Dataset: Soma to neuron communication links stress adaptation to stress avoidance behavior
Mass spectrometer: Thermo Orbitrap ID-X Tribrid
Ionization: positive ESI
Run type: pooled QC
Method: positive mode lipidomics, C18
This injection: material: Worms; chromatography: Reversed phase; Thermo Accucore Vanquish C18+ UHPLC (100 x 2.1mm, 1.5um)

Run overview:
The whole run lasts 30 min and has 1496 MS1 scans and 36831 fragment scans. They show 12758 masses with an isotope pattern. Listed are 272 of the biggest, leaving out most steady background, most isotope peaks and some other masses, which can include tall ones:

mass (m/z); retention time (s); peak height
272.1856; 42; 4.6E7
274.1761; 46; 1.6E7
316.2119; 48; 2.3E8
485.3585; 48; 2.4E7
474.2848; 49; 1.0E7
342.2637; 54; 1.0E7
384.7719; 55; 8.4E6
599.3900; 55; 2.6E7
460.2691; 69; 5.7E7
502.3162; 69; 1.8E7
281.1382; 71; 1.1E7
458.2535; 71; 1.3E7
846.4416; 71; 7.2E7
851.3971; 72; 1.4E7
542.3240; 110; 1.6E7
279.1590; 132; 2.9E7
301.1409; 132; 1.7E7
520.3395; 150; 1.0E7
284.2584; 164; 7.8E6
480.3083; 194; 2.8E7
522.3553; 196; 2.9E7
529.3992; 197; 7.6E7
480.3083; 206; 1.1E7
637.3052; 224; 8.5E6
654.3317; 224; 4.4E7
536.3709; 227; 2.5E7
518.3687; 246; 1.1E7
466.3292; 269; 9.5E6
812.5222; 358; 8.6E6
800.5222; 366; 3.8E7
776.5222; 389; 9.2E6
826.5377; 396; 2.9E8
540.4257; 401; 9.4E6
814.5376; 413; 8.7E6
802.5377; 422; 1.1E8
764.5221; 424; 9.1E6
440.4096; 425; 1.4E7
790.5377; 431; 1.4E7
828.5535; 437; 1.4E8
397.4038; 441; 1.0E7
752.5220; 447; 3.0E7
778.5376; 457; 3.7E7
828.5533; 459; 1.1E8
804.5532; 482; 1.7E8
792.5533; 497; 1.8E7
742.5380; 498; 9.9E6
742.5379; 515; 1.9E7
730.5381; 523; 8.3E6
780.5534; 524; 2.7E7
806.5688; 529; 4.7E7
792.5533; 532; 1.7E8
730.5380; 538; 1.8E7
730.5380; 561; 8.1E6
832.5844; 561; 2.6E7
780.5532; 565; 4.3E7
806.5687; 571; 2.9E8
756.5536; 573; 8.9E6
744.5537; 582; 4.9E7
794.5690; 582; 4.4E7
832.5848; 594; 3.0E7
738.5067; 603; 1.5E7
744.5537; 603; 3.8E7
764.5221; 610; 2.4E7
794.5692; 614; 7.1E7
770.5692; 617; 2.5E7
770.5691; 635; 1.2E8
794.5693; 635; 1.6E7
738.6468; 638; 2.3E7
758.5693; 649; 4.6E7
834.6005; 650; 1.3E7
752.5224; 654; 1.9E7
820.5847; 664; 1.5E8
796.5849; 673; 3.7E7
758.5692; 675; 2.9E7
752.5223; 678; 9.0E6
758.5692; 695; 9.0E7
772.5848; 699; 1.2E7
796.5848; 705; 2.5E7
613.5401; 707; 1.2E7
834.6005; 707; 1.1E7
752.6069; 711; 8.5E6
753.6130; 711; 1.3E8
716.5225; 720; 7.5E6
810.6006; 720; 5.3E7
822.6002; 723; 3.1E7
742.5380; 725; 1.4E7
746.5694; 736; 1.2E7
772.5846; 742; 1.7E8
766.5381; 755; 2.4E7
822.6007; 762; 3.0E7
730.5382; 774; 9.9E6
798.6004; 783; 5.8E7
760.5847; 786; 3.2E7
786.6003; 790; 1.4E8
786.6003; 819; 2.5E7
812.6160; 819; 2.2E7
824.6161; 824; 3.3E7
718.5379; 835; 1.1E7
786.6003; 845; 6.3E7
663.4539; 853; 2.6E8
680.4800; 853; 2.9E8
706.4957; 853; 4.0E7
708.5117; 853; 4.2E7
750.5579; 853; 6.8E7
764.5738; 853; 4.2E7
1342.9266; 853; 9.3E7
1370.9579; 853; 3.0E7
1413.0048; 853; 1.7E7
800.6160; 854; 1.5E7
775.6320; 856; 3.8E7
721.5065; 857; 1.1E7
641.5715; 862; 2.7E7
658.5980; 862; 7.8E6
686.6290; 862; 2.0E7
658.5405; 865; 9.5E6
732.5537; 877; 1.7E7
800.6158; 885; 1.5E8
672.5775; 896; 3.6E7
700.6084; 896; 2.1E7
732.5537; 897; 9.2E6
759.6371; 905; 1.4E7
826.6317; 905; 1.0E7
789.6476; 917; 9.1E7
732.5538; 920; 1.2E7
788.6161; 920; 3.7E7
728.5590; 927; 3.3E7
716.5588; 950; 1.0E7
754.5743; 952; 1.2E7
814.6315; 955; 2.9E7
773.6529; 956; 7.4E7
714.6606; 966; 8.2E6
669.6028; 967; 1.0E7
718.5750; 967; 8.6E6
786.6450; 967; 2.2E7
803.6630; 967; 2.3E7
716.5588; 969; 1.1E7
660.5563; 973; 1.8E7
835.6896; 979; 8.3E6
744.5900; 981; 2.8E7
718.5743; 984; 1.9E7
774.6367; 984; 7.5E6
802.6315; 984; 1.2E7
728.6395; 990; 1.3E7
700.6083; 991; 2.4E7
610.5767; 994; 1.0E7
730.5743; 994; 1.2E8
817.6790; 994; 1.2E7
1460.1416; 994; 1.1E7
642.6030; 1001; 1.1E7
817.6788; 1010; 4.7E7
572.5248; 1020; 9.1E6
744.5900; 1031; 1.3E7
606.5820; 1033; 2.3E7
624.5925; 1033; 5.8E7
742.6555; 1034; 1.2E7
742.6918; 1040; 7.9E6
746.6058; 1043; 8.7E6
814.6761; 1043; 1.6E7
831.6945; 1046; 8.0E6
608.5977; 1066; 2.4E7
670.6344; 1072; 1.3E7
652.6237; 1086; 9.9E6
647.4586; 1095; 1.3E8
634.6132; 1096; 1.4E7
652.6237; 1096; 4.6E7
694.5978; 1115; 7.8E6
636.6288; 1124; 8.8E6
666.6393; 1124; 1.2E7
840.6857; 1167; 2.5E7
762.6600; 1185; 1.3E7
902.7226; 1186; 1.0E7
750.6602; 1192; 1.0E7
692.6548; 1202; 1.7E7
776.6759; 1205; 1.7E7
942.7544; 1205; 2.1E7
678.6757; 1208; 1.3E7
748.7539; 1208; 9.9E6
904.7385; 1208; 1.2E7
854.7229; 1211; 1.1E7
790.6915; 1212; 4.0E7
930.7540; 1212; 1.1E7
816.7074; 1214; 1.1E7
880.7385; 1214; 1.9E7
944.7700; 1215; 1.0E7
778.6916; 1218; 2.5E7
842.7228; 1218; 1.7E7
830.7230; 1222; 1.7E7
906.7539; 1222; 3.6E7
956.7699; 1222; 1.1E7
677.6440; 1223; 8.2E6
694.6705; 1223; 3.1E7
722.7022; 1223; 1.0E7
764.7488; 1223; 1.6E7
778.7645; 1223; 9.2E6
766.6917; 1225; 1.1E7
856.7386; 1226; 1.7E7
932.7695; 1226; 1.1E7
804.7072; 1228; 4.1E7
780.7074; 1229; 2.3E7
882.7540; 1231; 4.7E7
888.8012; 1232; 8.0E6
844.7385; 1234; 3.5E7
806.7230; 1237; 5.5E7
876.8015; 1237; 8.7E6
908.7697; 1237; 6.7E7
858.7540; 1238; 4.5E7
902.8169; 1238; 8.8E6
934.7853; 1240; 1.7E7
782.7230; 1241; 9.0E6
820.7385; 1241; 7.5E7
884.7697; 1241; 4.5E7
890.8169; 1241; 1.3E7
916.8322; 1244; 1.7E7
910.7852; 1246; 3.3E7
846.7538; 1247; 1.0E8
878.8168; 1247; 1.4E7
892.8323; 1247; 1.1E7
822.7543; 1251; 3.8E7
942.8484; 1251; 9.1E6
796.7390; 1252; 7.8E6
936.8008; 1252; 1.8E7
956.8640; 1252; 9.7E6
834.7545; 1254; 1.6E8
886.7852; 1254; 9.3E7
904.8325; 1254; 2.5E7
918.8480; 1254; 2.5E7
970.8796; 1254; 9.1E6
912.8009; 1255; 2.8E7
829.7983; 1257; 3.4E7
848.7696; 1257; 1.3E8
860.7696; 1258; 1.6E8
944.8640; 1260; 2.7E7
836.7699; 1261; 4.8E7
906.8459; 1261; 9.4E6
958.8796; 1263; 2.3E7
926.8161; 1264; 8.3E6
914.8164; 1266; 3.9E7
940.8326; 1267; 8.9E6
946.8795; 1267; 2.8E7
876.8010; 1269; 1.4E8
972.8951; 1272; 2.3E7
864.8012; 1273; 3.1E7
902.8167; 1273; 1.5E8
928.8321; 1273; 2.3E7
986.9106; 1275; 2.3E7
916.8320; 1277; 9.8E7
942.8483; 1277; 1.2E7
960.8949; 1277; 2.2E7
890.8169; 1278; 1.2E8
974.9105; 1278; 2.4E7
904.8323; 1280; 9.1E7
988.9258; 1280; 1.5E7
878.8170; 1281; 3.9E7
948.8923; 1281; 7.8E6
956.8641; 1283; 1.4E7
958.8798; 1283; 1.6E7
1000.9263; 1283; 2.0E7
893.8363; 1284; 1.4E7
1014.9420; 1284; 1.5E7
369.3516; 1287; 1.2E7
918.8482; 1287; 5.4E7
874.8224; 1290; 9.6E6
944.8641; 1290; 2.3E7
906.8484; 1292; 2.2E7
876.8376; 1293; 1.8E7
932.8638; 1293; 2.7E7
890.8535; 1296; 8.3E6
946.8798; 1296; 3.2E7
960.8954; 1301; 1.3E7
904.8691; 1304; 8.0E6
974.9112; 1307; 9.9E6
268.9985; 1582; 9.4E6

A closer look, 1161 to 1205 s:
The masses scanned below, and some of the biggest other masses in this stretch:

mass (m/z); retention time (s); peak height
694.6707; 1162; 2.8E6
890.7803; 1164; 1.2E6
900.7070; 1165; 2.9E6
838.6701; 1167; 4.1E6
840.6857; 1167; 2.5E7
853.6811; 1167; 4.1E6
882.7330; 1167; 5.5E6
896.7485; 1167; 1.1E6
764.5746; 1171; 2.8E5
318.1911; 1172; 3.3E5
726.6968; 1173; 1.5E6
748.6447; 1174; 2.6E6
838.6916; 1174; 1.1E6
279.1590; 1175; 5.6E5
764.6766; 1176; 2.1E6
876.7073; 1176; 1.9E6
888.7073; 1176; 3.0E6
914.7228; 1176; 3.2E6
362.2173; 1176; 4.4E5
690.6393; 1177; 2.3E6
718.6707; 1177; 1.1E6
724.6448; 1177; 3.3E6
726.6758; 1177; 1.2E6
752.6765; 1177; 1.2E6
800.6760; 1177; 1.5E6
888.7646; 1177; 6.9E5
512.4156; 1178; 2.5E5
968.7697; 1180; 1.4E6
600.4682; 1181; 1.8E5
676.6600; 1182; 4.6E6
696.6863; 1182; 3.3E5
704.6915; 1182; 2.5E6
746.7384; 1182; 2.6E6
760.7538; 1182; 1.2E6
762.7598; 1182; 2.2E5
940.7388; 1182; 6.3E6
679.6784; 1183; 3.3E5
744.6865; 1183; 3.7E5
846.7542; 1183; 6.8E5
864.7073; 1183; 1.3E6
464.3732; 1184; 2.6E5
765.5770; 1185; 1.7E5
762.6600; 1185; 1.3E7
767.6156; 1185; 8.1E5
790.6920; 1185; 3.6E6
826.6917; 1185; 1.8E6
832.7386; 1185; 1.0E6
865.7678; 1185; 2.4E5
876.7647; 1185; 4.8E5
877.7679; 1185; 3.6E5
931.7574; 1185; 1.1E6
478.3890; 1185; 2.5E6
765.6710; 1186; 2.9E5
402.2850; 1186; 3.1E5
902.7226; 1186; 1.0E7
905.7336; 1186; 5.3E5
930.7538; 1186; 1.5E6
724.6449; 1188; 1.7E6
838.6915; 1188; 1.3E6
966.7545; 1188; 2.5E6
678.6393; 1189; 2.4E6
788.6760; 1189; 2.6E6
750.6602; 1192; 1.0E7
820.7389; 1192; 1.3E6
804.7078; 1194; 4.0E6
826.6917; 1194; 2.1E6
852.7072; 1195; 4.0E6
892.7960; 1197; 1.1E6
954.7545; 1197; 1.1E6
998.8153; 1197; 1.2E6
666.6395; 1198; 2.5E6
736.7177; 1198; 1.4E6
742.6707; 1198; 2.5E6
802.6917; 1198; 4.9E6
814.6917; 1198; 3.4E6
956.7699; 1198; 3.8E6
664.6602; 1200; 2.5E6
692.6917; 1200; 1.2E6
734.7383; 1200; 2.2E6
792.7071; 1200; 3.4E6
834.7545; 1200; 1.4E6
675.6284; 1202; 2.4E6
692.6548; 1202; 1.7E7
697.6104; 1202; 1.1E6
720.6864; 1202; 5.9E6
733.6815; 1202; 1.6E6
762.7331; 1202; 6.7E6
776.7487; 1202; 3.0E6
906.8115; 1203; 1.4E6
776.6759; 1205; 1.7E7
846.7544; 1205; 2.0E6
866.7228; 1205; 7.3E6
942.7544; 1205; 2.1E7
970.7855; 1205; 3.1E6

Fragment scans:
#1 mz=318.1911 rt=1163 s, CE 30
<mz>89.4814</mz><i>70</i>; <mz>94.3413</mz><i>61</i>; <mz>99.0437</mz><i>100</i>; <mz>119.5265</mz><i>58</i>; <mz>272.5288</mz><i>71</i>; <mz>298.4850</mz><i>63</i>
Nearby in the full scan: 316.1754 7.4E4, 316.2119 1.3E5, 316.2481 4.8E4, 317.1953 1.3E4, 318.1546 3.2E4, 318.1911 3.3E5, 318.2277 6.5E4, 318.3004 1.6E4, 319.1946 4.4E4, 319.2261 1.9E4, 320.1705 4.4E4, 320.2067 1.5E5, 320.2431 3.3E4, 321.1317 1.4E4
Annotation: Best ion formula, uncertain: C15H28NO6+. This scan alone may not settle the call. Some main peaks are unassigned, so the spectrum may be mixed.

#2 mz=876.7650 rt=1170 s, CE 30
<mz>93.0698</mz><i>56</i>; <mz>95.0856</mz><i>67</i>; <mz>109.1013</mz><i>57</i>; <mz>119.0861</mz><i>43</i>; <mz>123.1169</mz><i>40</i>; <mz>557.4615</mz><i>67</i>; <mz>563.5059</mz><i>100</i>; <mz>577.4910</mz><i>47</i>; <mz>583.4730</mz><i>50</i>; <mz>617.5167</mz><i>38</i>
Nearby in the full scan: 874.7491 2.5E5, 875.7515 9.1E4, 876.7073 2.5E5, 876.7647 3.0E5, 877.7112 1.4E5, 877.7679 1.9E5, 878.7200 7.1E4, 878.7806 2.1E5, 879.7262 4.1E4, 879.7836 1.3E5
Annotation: Ion formula C54H102NO7+; adduct and structure open. Class: Glycerolipids.
Peak formulas, by exact mass:
  m/z 93.0698 C7H9+
  m/z 95.0856 C7H11+
  m/z 109.1013 C8H13+
  m/z 119.0861 C9H11+
  m/z 123.1169 C9H15+

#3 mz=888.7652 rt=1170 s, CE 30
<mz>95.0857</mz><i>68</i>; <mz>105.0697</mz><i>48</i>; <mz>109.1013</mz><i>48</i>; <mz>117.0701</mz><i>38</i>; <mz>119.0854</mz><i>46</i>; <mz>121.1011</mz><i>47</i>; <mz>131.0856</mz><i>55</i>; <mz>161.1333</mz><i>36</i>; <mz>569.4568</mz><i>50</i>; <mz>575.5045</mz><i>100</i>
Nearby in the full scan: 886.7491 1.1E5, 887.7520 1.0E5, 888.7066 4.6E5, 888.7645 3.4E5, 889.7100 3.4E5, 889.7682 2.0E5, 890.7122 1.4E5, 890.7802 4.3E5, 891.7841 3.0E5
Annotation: Best ion formula, uncertain: C55H102NO7+. Class: Glycerolipids. This scan alone may not settle the call. The spectrum may be mixed.
Peak formulas, by exact mass:
  m/z 95.0857 C7H11+
  m/z 105.0697 C8H9+
  m/z 109.1013 C8H13+
  m/z 117.0701 C9H9+
  m/z 119.0854 C9H11+
  m/z 121.1011 C9H13+
  m/z 131.0856 C10H11+

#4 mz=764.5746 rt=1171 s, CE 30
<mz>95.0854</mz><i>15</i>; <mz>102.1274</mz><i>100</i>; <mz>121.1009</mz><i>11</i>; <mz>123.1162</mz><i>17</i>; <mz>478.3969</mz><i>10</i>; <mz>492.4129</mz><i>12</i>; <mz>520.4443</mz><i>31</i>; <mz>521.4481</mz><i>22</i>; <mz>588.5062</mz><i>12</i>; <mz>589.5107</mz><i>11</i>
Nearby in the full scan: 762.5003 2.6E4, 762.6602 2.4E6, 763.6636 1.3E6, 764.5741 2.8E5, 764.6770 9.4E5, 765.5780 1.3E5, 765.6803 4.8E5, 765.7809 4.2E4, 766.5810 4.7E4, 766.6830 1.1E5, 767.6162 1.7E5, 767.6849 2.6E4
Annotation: Fragments with one fitting formula: 123.1162 C9H15+, 121.1009 C9H13+, 102.1274 C6H16N+, 95.0854 C7H11+. No confident formula. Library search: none. The spectrum may be mixed.

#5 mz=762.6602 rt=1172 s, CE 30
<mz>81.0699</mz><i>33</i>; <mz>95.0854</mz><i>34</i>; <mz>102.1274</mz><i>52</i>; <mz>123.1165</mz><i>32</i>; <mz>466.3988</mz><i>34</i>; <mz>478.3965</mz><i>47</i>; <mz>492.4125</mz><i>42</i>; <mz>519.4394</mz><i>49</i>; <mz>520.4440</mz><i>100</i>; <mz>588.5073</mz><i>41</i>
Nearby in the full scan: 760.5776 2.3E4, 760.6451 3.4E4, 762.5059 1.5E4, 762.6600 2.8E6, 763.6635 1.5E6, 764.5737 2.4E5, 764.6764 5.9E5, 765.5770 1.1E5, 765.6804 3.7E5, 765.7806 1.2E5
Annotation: Ion formula C47H88NO6+; adduct and structure open.
Peak formulas, by exact mass:
  m/z 81.0699 C6H9+
  m/z 95.0854 C7H11+
  m/z 123.1165 C9H15+
  m/z 519.4394 C33H59O4+

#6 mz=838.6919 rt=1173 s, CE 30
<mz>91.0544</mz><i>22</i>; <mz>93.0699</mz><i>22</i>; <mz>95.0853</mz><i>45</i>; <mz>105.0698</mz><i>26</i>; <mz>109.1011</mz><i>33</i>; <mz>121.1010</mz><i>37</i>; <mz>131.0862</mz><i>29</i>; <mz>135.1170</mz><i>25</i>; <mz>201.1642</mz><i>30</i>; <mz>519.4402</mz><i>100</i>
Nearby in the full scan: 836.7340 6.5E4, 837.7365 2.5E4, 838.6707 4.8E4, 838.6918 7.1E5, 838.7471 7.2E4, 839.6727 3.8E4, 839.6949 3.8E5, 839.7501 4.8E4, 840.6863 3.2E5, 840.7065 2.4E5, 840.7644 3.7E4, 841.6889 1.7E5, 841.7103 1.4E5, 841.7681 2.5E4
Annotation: Ion C53H92NO6+, likely [M+NH4]+ of C53H88O6; structure open.
Peak formulas, by exact mass:
  m/z 91.0544 C7H7+
  m/z 93.0699 C7H9+
  m/z 95.0853 C7H11+
  m/z 105.0698 C8H9+
  m/z 109.1011 C8H13+
  m/z 121.1010 C9H13+
  m/z 131.0862 C10H11+
  m/z 135.1170 C10H15+
  m/z 201.1642 C15H21+
  m/z 519.4402 C33H59O4+

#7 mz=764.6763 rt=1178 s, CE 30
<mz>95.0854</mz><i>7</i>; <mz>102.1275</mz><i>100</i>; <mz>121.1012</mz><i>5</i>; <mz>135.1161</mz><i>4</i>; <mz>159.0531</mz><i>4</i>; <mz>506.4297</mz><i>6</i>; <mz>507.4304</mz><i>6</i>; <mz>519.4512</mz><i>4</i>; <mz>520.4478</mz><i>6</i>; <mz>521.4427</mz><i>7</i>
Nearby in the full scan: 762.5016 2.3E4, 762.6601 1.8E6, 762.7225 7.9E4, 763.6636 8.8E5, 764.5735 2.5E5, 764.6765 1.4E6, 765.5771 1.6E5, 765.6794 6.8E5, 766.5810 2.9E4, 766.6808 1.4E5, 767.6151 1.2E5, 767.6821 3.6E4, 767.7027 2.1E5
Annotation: Ion formula C47H90NO6+; adduct and structure open. Class: Glycerolipids.
Peak formulas, by exact mass:
  m/z 95.0854 C7H11+
  m/z 121.1012 C9H13+

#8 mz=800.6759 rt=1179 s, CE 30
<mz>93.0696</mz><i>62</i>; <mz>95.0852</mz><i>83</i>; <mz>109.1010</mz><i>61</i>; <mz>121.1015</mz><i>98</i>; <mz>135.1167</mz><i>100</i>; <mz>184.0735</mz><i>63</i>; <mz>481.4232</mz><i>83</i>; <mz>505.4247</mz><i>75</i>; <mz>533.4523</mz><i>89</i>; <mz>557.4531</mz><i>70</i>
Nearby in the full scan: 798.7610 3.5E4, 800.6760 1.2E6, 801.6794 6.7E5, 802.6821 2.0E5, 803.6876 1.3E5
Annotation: The ion is best explained as C50H90NO6+.
Peak formulas, by exact mass:
  m/z 93.0696 C7H9+
  m/z 95.0852 C7H11+
  m/z 109.1010 C8H13+
  m/z 121.1015 C9H13+
  m/z 135.1167 C10H15+
  m/z 481.4232 C30H57O4+
  m/z 505.4247 C32H57O4+

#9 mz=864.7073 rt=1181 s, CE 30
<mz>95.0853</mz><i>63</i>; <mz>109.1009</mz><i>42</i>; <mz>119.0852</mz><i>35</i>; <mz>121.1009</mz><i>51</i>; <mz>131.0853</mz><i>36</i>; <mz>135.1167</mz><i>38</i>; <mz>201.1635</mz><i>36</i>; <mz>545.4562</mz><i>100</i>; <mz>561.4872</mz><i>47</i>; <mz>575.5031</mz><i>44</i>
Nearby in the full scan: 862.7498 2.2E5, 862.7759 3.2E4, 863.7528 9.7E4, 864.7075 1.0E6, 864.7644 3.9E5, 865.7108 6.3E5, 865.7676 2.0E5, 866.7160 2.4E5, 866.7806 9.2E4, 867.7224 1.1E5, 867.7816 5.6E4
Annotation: [M+NH4]+ of TG 52:8, C55H90O6 (rule-based lipid annotation).
Peak formulas, by exact mass:
  m/z 95.0853 C7H11+
  m/z 109.1009 C8H13+
  m/z 119.0852 C9H11+
  m/z 121.1009 C9H13+
  m/z 131.0853 C10H11+
  m/z 135.1167 C10H15+
  m/z 201.1635 C15H21+
  m/z 545.4562 C35H61O4+
  m/z 561.4872 C36H65O4+
  m/z 575.5031 C37H67O4+

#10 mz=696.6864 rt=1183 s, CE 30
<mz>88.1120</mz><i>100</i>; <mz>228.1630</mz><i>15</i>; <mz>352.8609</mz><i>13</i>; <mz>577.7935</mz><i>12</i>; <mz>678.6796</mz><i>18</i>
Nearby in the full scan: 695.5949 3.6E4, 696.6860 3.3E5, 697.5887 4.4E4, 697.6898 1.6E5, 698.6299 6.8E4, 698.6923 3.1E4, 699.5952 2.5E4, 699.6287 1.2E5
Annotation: Ion formula C44H90NO4+; adduct and structure open.

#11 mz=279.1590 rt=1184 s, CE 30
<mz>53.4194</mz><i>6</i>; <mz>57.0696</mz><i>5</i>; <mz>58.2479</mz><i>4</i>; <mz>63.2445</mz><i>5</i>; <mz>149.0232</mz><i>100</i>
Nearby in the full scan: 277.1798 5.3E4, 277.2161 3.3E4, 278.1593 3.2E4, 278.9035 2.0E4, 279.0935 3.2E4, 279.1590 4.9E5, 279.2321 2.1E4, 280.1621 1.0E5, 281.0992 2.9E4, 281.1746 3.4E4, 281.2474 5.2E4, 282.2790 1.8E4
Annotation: Ion formula C16H23O4+; adduct and structure open. This scan alone may not settle the call.
Peak formulas, by exact mass:
  m/z 57.0696 C4H9+
  m/z 149.0232 C8H5O3+
Candidates for C16H22O4 [M+H]+, with the chance of each:
  Dibutyl phthalate, CCCCOC(=O)c1ccccc1C(=O)OCCCC: 0.23
  Diisobutyl phthalate, CC(C)COC(=O)c1ccccc1C(=O)OCC(C)C: 0.04
  Octyl hydrogen phthalate, CCCCCCCCOC(=O)c1ccccc1C(=O)O: 0.04
  not listed: 0.69

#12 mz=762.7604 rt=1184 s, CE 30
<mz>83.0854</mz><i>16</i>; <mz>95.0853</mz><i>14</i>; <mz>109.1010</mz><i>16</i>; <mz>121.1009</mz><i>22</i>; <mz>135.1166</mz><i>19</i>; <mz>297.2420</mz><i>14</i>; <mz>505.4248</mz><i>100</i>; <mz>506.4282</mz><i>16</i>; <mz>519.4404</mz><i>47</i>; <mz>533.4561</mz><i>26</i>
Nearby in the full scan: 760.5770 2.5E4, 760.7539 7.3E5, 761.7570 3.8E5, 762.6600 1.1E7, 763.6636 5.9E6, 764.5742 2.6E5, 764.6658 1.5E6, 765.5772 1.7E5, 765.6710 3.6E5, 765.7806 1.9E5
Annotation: Fragments with one fitting formula: 135.1166 C10H15+, 121.1009 C9H13+, 109.1010 C8H13+, 95.0853 C7H11+, 83.0854 C6H11+. No confident formula. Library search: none. The spectrum may be mixed.

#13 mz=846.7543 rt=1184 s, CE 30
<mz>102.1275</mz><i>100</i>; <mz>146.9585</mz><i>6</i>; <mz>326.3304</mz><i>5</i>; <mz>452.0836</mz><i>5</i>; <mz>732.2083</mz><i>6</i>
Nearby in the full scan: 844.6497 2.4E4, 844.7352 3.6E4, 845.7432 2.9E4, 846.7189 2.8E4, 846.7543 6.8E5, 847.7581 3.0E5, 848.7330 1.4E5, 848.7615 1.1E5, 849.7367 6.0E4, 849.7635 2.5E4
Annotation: Best ion formula, uncertain: C53H100NO6+.

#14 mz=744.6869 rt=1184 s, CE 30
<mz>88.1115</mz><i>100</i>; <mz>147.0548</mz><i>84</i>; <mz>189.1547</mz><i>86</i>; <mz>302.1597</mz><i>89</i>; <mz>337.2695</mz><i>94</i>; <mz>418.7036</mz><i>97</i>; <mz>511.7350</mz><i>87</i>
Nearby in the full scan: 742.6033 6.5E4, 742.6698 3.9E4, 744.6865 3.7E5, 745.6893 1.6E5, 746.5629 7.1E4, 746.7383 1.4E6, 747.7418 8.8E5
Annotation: Best ion formula, uncertain: C48H90NO4+. This scan alone may not settle the call. Some main peaks are unassigned, so the spectrum may be mixed.

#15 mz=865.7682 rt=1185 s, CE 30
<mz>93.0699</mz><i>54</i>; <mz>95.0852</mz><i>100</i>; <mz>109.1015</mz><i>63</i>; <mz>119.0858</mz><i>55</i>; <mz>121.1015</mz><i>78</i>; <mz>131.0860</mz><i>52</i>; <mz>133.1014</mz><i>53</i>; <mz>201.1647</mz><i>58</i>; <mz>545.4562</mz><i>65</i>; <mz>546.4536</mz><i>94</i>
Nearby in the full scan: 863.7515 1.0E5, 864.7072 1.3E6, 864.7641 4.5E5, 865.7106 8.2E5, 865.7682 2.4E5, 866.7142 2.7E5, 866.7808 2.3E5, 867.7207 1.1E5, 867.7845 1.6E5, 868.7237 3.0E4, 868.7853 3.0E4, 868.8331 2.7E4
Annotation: Best ion formula, uncertain: C53H102NO7+. The spectrum may be mixed.

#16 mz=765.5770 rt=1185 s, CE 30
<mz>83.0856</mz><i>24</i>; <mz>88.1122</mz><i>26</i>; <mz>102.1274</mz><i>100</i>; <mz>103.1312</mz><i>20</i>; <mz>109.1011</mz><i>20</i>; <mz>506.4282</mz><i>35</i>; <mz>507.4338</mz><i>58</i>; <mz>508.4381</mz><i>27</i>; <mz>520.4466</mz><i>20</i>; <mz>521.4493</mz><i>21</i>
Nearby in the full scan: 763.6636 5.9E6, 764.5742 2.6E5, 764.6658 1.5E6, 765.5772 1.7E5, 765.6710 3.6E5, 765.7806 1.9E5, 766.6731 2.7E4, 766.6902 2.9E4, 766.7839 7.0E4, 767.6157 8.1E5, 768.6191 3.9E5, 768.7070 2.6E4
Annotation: Fragments with one fitting formula: 109.1011 C8H13+, 102.1274 C6H16N+, 88.1122 C5H14N+, 83.0856 C6H11+. No confident formula. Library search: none. The spectrum may be mixed.

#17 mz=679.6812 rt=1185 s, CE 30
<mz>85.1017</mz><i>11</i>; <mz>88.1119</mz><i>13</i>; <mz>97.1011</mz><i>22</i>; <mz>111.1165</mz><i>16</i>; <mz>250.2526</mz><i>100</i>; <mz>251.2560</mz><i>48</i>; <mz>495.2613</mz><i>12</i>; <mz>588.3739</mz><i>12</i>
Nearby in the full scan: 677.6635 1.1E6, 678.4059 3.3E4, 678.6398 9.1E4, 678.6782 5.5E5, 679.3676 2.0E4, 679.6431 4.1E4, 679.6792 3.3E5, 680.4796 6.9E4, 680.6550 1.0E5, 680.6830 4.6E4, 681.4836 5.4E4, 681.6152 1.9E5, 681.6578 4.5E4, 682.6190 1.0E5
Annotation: Best ion formula, uncertain: C44H88NO3+. The selected precursor is its M+1 isotope peak.

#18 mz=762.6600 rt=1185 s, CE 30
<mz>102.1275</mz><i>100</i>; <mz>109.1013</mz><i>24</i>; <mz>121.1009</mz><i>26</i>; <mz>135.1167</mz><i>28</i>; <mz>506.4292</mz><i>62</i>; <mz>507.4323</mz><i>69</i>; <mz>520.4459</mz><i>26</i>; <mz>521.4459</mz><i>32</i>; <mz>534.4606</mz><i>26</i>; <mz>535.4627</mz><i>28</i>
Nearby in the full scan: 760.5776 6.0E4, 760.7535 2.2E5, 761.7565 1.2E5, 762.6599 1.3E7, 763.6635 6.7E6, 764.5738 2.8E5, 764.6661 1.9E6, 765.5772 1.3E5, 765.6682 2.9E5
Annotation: Ion formula C47H88NO6+; adduct and structure open.

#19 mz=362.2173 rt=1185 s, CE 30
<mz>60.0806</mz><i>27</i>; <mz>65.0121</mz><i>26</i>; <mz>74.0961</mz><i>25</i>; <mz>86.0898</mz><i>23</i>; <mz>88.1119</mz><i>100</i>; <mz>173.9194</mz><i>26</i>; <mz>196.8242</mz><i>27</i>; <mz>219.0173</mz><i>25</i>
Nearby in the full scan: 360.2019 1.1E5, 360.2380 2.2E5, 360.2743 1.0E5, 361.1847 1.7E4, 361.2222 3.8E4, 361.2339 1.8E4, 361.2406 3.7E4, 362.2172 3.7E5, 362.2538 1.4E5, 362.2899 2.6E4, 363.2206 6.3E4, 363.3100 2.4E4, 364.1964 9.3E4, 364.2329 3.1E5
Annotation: Best ion formula, uncertain: C17H32NO7+. This scan alone may not settle the call.
Peak formulas, by exact mass:
  m/z 60.0806 C3H10N+
  m/z 74.0961 C4H12N+
  m/z 88.1119 C5H14N+
Candidates for C17H28O7 [M+NH4]+, with the chance of each:
  [6-oxo-6-(2-prop-2-enoyloxyethoxy)hexyl] 6-hydroxyhexanoate, C=CC(=O)OCCOC(=O)CCCCCOC(=O)CCCCCO: 0.19
  not listed: 0.81

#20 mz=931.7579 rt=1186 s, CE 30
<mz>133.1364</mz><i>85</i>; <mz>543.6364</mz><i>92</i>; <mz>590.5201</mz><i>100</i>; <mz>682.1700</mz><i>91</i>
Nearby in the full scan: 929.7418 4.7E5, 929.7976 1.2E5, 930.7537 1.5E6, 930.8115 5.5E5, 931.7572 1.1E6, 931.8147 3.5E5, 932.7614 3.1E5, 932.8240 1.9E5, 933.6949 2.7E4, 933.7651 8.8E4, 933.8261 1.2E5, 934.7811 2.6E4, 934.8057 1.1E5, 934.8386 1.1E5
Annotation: Best ion formula, uncertain: C60H100NO6+. The selected precursor is its M+1 isotope peak.

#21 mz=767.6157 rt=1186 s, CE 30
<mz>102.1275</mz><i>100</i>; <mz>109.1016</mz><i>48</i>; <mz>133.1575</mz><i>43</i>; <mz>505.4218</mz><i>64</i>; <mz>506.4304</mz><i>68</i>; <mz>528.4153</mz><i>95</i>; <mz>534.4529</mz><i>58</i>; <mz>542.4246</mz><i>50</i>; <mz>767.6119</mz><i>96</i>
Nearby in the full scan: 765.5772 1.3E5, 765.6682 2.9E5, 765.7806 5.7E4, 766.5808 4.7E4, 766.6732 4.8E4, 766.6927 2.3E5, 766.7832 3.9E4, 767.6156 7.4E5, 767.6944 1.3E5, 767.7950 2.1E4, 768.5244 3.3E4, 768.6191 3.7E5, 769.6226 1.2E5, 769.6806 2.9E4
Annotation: Ion formula C47H84NaO6+; adduct and structure open. Another ion of the same compound would help confirm this.
Peak formulas, by exact mass:
  m/z 109.1016 C8H13+
  m/z 505.4218 C30H58NaO4+
  m/z 767.6119 precursor

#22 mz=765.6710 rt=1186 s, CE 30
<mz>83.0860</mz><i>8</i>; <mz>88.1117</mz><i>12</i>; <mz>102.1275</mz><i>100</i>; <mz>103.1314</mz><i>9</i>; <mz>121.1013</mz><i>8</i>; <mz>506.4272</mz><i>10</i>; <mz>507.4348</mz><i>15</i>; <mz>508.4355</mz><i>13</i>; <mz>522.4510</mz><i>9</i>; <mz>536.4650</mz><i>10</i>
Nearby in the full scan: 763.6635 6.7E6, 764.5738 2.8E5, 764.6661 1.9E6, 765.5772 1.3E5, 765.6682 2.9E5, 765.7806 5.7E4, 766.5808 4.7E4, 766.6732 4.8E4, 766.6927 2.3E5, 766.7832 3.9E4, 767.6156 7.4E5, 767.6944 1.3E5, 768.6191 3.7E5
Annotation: Best ion formula, uncertain: C46H89N2O6+. Another ion of the same compound would help confirm this.
Peak formulas, by exact mass:
  m/z 83.0860 C6H11+
  m/z 88.1117 C5H14N+
  m/z 102.1275 C6H16N+
  m/z 121.1013 C9H13+
  m/z 507.4348 C27H59N2O6+
  m/z 508.4355 C31H58NO4+
  m/z 522.4510 C32H60NO4+
  m/z 536.4650 C33H62NO4+

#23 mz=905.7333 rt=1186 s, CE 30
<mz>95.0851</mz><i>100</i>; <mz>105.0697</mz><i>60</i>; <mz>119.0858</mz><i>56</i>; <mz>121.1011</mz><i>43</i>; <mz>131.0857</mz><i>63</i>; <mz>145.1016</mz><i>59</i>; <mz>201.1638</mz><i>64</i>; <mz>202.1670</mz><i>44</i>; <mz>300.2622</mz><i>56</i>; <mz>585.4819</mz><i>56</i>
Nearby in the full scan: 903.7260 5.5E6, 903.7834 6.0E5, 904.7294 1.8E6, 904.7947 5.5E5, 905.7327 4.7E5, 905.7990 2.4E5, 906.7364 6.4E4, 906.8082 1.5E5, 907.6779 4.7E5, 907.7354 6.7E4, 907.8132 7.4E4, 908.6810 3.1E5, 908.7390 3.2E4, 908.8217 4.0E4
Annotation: Ion formula C57H97N2O6+; adduct and structure open. Another ion of the same compound would help confirm this.
Peak formulas, by exact mass:
  m/z 95.0851 C7H11+
  m/z 105.0697 C8H9+
  m/z 119.0858 C9H11+
  m/z 121.1011 C9H13+
  m/z 131.0857 C10H11+
  m/z 145.1016 C11H13+
  m/z 201.1638 C15H21+
  m/z 585.4819 C33H65N2O6+

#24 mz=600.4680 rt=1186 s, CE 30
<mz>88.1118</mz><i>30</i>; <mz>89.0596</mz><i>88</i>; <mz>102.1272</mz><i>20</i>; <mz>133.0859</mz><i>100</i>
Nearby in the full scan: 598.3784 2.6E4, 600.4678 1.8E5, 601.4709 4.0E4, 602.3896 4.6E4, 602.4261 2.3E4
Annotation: Ion formula C30H66NO10+; adduct and structure open.
Peak formulas, by exact mass:
  m/z 89.0596 C4H9O2+
  m/z 133.0859 C6H13O3+

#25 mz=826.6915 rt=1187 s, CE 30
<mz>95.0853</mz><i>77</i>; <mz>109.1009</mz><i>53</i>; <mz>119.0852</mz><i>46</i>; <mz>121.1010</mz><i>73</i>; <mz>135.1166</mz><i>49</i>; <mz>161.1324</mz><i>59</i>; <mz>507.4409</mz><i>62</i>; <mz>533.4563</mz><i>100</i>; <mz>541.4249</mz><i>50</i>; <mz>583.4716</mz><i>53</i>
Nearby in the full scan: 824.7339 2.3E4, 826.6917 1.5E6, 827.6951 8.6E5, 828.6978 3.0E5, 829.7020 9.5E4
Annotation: Lipid: TG 49:6 (C52H88O6, [M+NH4]+).
Peak formulas, by exact mass:
  m/z 95.0853 C7H11+
  m/z 109.1009 C8H13+
  m/z 119.0852 C9H11+
  m/z 121.1010 C9H13+
  m/z 135.1166 C10H15+
  m/z 161.1324 C12H17+
  m/z 507.4409 C32H59O4+
  m/z 533.4563 C34H61O4+
  m/z 541.4249 C35H57O4+
  m/z 583.4716 C38H63O4+

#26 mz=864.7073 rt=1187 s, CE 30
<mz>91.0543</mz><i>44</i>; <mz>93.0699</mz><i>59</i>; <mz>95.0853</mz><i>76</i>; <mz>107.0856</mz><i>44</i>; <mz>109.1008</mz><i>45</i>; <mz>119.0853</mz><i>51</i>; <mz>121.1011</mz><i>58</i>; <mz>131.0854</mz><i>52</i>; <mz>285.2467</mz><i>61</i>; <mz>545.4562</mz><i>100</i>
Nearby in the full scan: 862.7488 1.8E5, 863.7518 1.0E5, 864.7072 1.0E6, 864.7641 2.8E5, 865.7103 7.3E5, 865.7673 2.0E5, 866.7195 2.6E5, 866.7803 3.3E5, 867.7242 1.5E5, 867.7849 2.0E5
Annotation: Ion formula C55H94NO6+; adduct and structure open. Class: Glycerolipids.
Peak formulas, by exact mass:
  m/z 91.0543 C7H7+
  m/z 93.0699 C7H9+
  m/z 95.0853 C7H11+
  m/z 107.0856 C8H11+
  m/z 109.1008 C8H13+
  m/z 119.0853 C9H11+
  m/z 121.1011 C9H13+
  m/z 131.0854 C10H11+
  m/z 545.4562 C35H61O4+

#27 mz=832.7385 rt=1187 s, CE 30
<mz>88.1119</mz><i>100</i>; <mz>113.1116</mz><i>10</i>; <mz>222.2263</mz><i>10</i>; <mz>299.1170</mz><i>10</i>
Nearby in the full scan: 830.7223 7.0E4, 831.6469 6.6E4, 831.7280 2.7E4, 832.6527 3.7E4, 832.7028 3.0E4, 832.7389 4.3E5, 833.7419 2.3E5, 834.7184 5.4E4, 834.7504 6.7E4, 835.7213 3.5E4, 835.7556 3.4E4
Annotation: Ion formula C52H98NO6+; adduct and structure open.

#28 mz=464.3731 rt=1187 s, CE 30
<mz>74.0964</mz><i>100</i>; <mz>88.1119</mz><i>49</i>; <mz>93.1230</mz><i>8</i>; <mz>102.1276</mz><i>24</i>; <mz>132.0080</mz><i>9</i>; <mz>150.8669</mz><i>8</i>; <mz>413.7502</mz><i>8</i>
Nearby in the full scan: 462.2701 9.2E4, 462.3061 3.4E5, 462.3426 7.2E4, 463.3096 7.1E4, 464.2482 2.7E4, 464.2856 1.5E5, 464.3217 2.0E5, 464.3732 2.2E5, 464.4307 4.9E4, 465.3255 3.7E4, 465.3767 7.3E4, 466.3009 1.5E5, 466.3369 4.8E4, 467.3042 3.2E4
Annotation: Ion formula C28H50NO4+; adduct and structure open.
Peak formulas, by exact mass:
  m/z 74.0964 C4H12N+
  m/z 88.1119 C5H14N+
  m/z 102.1276 C6H16N+

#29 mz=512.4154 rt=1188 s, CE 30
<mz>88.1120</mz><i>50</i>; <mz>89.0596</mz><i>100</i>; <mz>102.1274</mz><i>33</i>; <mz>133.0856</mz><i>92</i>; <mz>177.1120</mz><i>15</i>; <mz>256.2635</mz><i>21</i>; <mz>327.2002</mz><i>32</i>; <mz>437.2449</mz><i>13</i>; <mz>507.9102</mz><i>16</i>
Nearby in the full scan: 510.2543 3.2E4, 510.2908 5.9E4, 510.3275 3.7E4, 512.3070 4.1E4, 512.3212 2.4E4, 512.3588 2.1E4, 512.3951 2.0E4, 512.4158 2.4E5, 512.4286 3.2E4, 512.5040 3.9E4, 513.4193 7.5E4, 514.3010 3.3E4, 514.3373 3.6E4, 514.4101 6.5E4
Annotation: Ion formula C26H58NO8+; adduct and structure open.
Peak formulas, by exact mass:
  m/z 89.0596 C4H9O2+
  m/z 133.0856 C6H13O3+
  m/z 177.1120 C8H17O4+
  m/z 256.2635 C16H34NO+
  m/z 327.2002 C14H31O8+

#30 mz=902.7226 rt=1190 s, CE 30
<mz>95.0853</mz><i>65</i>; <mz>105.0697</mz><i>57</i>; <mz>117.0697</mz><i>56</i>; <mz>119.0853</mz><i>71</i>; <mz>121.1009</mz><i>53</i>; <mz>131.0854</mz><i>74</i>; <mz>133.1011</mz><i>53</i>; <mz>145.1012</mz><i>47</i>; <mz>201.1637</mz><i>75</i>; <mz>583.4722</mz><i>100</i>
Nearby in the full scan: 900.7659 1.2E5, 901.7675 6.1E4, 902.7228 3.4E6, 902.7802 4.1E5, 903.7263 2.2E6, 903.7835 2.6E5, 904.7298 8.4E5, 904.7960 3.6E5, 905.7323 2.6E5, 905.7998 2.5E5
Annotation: Ion C58H96NO6+, likely [M+NH4]+ of C58H92O6; structure open. Class: Glycerolipids.
Peak formulas, by exact mass:
  m/z 95.0853 C7H11+
  m/z 105.0697 C8H9+
  m/z 117.0697 C9H9+
  m/z 119.0853 C9H11+
  m/z 121.1009 C9H13+
  m/z 131.0854 C10H11+
  m/z 133.1011 C10H13+
  m/z 145.1012 C11H13+
  m/z 201.1637 C15H21+
  m/z 583.4722 C38H63O4+

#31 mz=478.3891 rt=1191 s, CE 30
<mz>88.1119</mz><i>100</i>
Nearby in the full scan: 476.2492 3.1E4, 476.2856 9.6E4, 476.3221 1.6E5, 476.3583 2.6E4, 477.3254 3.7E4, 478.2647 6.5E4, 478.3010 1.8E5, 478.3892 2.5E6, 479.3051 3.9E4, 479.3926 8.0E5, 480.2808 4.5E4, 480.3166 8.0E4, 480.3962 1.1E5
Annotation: Ion formula C29H52NO4+; adduct and structure open.
Peak formulas, by exact mass:
  m/z 88.1119 C5H14N+

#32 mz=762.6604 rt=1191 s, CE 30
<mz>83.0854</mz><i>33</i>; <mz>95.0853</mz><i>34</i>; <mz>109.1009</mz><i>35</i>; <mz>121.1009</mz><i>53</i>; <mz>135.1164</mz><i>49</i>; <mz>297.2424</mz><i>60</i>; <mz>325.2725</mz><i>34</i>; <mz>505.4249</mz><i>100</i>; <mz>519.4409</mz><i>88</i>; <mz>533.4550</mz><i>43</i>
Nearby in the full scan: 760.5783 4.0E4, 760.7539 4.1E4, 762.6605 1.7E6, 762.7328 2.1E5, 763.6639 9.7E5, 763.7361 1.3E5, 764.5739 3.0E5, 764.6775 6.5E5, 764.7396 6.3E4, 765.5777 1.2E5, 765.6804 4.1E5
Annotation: Ion formula C47H88NO6+; adduct and structure open.
Peak formulas, by exact mass:
  m/z 83.0854 C6H11+
  m/z 95.0853 C7H11+
  m/z 109.1009 C8H13+
  m/z 121.1009 C9H13+
  m/z 135.1164 C10H15+
  m/z 297.2424 C18H33O3+
  m/z 325.2725 C20H37O3+
  m/z 505.4249 C32H57O4+
  m/z 519.4409 C33H59O4+
  m/z 533.4550 C34H61O4+

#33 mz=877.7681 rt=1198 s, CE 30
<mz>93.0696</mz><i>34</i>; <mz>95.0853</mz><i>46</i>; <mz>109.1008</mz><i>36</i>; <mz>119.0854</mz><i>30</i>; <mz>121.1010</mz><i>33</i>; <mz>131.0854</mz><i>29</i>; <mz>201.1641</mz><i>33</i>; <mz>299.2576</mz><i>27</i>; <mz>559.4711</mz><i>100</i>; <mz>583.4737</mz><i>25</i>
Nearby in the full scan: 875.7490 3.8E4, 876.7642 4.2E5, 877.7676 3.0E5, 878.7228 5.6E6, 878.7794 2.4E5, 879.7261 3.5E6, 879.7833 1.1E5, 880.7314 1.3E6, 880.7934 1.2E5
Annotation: Best ion formula, uncertain: C54H102NO7+.

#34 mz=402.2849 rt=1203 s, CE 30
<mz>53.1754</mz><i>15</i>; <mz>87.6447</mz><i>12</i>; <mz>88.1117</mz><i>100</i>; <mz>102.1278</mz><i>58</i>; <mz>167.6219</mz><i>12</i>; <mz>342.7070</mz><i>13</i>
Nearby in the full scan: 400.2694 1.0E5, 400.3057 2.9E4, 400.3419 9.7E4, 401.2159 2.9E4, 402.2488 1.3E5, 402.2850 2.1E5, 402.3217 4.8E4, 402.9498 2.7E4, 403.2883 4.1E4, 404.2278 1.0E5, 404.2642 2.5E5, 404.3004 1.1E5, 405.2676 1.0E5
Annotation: Best ion formula, uncertain: C21H40NO6+.
Peak formulas, by exact mass:
  m/z 88.1117 C5H14N+
  m/z 102.1278 C6H16N+

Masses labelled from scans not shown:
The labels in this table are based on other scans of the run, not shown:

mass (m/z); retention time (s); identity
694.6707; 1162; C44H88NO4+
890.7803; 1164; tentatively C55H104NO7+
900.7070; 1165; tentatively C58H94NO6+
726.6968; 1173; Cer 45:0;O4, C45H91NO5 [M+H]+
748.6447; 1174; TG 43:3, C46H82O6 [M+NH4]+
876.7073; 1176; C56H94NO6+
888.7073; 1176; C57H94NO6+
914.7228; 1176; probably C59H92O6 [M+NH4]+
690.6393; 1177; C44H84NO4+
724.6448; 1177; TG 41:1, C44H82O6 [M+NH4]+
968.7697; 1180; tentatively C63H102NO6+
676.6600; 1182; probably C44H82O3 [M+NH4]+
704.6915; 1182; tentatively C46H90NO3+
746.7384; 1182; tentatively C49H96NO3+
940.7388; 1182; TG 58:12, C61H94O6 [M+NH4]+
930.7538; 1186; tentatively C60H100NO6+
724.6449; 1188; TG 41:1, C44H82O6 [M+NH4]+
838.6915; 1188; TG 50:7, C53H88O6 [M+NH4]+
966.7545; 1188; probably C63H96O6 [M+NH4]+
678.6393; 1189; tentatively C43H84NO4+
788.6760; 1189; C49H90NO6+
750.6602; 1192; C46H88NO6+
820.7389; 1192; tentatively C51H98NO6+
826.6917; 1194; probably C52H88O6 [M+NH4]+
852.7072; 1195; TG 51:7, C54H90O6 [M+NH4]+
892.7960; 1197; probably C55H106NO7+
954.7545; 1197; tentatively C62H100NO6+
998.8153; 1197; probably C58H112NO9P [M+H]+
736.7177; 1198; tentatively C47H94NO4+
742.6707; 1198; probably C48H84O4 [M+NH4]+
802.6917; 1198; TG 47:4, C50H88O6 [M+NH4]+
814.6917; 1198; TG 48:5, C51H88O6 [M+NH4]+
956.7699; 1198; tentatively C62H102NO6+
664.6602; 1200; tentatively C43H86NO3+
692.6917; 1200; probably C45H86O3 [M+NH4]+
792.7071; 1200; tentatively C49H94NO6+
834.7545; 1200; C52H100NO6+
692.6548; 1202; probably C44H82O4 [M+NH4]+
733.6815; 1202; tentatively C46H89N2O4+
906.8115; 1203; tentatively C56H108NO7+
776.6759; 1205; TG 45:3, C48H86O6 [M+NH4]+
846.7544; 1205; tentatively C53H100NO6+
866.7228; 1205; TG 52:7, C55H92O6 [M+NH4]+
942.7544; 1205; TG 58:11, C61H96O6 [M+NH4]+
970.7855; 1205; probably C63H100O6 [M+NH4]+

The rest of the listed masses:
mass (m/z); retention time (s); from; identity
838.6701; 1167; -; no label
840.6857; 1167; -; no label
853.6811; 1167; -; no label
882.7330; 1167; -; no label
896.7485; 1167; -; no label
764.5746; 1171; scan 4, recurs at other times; no label (perhaps background, or a peak's tail)
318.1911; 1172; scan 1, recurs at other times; tentatively C15H28NO6+ (the spectrum may be mixed) (perhaps background, or a peak's tail)
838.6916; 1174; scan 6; probably C53H88O6 [M+NH4]+
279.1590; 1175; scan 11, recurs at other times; probably C16H23O4+ (perhaps background, or a peak's tail)
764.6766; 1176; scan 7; C47H90NO6+
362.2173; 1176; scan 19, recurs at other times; tentatively C17H32NO7+ (perhaps background, or a peak's tail)
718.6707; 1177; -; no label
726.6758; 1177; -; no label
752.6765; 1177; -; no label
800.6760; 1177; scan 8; C50H90NO6+
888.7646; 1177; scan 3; tentatively C55H102NO7+ (the spectrum may be mixed)
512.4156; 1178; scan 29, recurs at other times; C26H58NO8+ (perhaps background, or a peak's tail)
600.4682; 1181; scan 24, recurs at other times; C30H66NO10+ (perhaps background, or a peak's tail)
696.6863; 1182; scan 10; C44H90NO4+
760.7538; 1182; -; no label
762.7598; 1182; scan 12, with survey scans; probably an isotope peak of 760.7538
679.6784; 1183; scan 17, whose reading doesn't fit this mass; no label
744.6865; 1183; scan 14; tentatively C48H90NO4+ (the spectrum may be mixed)
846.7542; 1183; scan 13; tentatively C53H100NO6+
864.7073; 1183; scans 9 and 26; TG 52:8, C55H90O6 [M+NH4]+
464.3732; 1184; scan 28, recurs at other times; C28H50NO4+ (perhaps background, or a peak's tail)
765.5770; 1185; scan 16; no label
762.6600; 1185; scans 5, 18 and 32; C47H88NO6+
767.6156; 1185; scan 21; probably C47H84NaO6+
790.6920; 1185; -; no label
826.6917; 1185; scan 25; TG 49:6, C52H88O6 [M+NH4]+
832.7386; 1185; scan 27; C52H98NO6+
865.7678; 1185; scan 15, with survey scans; probably an isotope peak of 864.7643
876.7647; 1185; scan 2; C54H102NO7+
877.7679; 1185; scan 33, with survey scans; probably an isotope peak of 876.7647
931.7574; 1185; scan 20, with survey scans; probably an isotope peak of 930.7538
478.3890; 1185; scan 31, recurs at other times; C29H52NO4+ (perhaps background, or a peak's tail)
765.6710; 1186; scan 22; tentatively C46H89N2O6+
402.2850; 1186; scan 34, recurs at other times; tentatively C21H40NO6+ (perhaps background, or a peak's tail)
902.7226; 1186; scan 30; probably C58H92O6 [M+NH4]+
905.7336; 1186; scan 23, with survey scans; probably an isotope peak of 902.7226, and not the ion that its scan alone suggests
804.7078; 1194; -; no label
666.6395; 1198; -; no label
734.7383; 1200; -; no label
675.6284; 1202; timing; probably [M+H]+ of the molecule that gives 692.6548 (C44H82O4)
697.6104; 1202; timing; probably [M+Na]+ of the molecule that gives 692.6548 (C44H82O4)
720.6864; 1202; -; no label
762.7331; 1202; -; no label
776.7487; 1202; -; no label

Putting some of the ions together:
- At 1202 s, 3 masses probably come from one molecule, C44H82O4: 692.6548 [M+NH4]+, 675.6284 [M+H]+ and 697.6104 [M+Na]+.